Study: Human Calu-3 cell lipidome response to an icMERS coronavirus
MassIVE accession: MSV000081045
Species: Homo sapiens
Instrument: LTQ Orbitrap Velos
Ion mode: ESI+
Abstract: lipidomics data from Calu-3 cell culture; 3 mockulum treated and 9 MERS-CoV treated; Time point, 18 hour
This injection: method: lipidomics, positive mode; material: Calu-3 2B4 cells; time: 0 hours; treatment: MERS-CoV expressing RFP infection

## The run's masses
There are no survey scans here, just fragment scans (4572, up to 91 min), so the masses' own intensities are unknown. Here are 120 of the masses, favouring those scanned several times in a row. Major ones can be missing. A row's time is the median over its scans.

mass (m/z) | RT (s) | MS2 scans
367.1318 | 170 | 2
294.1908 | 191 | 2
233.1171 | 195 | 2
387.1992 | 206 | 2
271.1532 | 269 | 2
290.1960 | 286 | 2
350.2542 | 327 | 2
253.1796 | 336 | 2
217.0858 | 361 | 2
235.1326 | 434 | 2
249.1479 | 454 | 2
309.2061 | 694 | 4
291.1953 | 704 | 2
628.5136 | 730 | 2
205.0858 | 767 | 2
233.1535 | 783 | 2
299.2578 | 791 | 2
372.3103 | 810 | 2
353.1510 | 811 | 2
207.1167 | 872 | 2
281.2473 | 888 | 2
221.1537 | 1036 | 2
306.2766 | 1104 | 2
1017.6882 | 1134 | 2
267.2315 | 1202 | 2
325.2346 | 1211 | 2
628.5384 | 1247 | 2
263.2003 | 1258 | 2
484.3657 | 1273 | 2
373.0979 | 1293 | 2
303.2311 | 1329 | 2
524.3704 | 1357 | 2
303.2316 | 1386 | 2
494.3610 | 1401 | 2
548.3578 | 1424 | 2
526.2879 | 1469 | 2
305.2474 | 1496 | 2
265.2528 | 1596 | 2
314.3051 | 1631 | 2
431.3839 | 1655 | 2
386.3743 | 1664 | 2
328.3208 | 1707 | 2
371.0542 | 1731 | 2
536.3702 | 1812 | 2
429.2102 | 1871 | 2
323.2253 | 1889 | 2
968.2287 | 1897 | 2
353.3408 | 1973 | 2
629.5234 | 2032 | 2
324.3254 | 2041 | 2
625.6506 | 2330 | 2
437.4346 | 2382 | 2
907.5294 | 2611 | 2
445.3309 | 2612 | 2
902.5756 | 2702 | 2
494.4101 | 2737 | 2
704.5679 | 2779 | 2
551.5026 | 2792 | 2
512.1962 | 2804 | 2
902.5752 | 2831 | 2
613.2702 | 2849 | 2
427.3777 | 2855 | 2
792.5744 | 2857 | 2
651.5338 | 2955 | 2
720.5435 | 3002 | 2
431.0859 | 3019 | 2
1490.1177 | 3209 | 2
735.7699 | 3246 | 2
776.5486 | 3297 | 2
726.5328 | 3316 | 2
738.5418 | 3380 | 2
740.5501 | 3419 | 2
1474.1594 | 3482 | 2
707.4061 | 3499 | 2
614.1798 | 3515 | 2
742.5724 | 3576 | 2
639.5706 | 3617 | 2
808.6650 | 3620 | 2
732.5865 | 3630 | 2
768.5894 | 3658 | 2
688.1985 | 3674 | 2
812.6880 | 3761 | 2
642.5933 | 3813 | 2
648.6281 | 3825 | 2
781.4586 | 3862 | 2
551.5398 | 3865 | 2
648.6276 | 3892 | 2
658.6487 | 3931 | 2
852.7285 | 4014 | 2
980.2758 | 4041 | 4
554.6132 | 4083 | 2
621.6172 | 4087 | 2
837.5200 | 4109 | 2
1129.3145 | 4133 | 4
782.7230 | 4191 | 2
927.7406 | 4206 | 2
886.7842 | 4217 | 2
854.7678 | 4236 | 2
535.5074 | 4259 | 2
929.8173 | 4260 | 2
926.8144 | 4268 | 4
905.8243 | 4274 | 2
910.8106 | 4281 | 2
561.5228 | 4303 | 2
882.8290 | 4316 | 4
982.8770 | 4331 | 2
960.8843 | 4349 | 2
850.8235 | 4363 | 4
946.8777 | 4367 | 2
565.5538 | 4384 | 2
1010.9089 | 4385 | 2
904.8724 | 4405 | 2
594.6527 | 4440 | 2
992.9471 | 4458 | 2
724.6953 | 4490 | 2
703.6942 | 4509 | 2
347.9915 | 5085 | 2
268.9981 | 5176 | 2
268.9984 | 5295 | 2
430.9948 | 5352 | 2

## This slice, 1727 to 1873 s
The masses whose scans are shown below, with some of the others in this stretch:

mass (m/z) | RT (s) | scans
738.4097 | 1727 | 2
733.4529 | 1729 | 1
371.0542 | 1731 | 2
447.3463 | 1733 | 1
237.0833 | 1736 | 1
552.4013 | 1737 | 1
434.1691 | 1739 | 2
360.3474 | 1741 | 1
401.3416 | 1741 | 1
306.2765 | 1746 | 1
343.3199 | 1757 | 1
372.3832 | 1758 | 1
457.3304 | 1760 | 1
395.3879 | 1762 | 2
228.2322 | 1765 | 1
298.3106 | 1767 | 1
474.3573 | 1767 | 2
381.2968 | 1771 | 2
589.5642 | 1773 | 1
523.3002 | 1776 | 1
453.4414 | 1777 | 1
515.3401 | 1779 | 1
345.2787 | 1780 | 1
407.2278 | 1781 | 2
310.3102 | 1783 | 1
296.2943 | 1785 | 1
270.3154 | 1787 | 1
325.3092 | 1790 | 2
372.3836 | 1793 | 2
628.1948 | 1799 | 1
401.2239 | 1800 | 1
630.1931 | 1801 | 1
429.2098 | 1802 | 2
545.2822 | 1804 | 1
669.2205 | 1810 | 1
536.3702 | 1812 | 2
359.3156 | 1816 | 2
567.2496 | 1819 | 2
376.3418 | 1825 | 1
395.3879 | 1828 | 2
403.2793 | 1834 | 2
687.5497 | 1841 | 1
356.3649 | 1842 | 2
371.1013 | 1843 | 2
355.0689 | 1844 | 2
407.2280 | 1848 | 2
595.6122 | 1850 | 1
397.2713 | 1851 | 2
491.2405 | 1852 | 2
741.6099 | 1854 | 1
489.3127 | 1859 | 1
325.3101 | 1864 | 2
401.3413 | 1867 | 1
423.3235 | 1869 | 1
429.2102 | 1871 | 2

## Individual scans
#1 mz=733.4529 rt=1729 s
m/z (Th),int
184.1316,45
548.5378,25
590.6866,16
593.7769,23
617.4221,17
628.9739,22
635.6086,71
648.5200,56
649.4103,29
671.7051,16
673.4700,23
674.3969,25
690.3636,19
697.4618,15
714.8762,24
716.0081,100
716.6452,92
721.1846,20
Tentative composition C41H65O11+. A better scan would help confirm this. Much of the strong signal is not assigned to this ion.

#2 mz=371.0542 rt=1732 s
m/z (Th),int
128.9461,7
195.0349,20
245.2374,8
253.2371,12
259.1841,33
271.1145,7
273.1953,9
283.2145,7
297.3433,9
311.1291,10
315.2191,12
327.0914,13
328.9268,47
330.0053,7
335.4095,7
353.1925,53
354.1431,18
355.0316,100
Likely metal adduct ion. A better scan would help confirm this. (p = 0.76)

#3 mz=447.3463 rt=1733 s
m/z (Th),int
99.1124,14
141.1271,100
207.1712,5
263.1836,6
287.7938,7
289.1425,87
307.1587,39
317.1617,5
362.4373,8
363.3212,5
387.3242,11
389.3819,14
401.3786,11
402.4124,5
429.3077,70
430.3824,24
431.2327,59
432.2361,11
Ion formula C28H47O4+; adduct and structure open.

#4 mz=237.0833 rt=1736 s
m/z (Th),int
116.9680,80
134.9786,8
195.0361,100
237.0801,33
Likely inorganic or metal-containing ion. (p = 0.93)

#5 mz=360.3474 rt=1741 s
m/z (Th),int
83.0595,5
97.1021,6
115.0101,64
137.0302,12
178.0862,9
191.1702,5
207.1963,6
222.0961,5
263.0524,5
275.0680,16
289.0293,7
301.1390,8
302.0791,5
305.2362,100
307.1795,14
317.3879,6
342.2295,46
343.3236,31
Tentative composition C21H46NO3+. A better scan would help confirm this.

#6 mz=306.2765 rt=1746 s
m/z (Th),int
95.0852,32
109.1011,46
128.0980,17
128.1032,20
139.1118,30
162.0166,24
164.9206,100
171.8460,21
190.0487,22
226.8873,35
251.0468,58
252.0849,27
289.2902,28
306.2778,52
Tentative composition C18H37NNaO+. Another ion of the same compound would help confirm this. Much of the strong signal is not assigned to this ion.

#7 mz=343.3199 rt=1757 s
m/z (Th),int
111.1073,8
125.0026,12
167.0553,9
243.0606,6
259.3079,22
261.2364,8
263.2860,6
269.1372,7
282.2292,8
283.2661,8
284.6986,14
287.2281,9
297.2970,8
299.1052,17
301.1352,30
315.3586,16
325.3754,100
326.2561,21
Tentative composition C21H43O3+. A better scan would help confirm this. Much of the strong signal is not assigned to this ion.

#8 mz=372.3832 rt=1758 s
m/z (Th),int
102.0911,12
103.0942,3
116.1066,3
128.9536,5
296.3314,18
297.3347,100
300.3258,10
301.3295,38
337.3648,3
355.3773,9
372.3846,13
Tentative composition C23H50NO2+. Much of the strong signal is not assigned to this ion.

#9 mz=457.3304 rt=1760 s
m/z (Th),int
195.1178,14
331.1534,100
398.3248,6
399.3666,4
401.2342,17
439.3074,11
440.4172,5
Tentative composition C29H45O4+. A better scan would help confirm this. Much of the strong signal is not assigned to this ion.

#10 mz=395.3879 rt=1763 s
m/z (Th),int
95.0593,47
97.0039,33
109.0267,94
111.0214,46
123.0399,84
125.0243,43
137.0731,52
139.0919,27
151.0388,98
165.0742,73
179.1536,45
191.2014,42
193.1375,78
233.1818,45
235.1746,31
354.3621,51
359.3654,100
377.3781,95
Tentative composition C26H51O2+. Much of the strong signal is not assigned to this ion.

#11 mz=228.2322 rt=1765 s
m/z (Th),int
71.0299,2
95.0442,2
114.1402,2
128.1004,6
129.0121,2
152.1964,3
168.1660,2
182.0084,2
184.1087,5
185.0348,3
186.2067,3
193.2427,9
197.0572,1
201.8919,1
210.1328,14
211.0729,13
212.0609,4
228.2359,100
Unassigned.

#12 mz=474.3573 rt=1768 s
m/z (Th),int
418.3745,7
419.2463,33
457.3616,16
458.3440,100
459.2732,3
Ion formula C29H48NO4+; adduct and structure open. A better scan would help confirm this. Much of the strong signal is not assigned to this ion.

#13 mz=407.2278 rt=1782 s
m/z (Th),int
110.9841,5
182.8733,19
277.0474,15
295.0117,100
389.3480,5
Ion formula C20H39O4S2+; adduct and structure open. A better scan would help confirm this. Much of the strong signal is not assigned to this ion.

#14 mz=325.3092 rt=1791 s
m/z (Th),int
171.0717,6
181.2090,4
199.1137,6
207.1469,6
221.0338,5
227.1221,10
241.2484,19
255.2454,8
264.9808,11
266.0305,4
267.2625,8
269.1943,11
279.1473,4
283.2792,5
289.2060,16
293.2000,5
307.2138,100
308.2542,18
Ion formula C21H41O2+; adduct and structure open. A better scan would help confirm this. Much of the strong signal is not assigned to this ion.

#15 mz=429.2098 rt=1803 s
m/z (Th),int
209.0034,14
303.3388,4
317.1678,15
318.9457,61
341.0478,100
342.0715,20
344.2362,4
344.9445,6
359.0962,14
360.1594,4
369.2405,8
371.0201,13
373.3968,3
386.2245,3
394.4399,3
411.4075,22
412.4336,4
Ion formula C20H38NaO4S2+; adduct and structure open. Another ion of the same compound would help confirm this.

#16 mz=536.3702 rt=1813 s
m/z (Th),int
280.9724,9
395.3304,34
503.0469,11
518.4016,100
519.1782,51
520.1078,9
Ion formula C27H55NO7P+; adduct and structure open. A better scan would help confirm this. Much of the strong signal is not assigned to this ion.

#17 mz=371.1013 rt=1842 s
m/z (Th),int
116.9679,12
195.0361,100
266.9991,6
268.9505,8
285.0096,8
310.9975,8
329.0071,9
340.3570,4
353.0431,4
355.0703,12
Likely siloxane background ion. A better scan would help confirm this. (p = 0.93)

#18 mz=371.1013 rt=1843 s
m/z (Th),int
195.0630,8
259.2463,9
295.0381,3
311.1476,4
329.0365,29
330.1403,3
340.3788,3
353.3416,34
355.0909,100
Likely siloxane background ion. A better scan would help confirm this. (p = 0.93)

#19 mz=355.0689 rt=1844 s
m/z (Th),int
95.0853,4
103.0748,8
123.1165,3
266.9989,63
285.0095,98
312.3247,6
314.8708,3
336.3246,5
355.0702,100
Likely siloxane background ion. (p = 0.95)

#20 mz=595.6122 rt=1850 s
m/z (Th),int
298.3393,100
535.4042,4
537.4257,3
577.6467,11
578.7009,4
Tentative composition C38H79N2O2+. A better scan would help confirm this. Much of the strong signal is not assigned to this ion.

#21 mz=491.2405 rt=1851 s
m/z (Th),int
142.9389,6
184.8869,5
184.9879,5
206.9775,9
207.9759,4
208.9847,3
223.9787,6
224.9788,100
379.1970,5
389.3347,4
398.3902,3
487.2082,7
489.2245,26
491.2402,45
Tentative composition C25H35N2O8+. A better scan would help confirm this. Much of the strong signal is not assigned to this ion.

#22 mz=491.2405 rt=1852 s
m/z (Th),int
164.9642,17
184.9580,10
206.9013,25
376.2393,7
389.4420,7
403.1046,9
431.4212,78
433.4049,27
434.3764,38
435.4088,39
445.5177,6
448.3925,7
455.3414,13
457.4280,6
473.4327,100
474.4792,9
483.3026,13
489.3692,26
Tentative composition C25H35N2O8+. A better scan would help confirm this. Much of the strong signal is not assigned to this ion.

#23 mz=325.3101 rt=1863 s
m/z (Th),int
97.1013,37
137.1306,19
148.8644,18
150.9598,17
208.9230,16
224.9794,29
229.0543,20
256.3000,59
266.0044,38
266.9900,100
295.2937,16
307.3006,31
Ion formula C21H41O2+; adduct and structure open. A better scan would help confirm this.

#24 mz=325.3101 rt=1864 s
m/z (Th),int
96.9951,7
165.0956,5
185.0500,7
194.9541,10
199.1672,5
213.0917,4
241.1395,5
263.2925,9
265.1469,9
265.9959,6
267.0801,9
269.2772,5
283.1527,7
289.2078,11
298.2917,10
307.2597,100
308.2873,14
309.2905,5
Ion formula C21H41O2+; adduct and structure open. A better scan would help confirm this. Much of the strong signal is not assigned to this ion.

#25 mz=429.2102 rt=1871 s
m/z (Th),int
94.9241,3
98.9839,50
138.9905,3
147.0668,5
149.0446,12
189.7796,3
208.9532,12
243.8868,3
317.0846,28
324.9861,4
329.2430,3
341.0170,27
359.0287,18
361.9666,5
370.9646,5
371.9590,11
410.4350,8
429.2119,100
Likely siloxane background ion. (p = 0.95)

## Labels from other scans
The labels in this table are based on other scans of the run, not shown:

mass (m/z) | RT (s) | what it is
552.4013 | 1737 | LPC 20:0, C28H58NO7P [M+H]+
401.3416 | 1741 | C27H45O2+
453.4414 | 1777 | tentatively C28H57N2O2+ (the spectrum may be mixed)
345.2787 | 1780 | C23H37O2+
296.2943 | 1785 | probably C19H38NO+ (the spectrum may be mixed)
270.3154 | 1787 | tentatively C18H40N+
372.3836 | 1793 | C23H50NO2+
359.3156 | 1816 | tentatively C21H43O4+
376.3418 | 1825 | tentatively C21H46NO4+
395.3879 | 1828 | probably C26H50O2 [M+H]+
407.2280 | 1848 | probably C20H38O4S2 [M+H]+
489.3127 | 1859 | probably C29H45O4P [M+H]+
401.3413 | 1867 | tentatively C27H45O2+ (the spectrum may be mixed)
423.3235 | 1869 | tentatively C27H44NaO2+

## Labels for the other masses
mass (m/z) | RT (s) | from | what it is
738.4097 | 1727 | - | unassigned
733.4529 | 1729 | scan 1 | tentatively C41H65O11+ (the spectrum may be mixed)
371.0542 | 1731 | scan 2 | probably a metal adduct ion
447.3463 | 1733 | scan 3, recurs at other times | probably C28H47O4+ (perhaps background, or a peak's tail)
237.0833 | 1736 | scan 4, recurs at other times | probably an inorganic or metal-containing ion (perhaps background, or a peak's tail)
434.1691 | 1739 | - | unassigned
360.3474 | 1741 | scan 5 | tentatively C21H46NO3+
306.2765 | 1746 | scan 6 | tentatively C18H37NNaO+ (the spectrum may be mixed)
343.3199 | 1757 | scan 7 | tentatively C21H43O3+ (the spectrum may be mixed)
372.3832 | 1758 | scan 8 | tentatively C23H50NO2+ (the spectrum may be mixed)
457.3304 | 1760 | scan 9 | tentatively C29H45O4+ (the spectrum may be mixed)
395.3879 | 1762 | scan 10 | tentatively C26H51O2+ (the spectrum may be mixed)
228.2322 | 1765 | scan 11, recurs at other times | unassigned (perhaps background, or a peak's tail)
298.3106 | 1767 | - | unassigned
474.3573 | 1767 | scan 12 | probably C29H48NO4+ (the spectrum may be mixed)
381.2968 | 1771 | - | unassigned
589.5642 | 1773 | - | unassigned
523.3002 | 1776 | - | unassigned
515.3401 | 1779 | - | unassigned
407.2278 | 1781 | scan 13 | probably C20H39O4S2+ (the spectrum may be mixed)
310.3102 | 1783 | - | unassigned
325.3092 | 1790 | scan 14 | probably C21H41O2+ (the spectrum may be mixed)
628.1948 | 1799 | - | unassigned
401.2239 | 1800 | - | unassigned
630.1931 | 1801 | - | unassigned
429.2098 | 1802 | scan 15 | probably C20H38NaO4S2+
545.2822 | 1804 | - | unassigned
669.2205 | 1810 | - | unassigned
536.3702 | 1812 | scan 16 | probably C27H55NO7P+ (the spectrum may be mixed)
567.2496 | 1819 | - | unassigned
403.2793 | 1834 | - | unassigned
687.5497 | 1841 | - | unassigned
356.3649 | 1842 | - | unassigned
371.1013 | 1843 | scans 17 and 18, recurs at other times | probably a siloxane background ion (perhaps background, or a peak's tail)
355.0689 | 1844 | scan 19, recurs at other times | probably a siloxane background ion (perhaps background, or a peak's tail)
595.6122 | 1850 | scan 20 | tentatively C38H79N2O2+ (the spectrum may be mixed)
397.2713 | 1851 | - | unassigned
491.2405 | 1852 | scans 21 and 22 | tentatively C25H35N2O8+ (the spectrum may be mixed)
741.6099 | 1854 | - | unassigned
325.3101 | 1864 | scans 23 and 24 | probably C21H41O2+
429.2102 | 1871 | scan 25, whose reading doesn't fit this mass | unassigned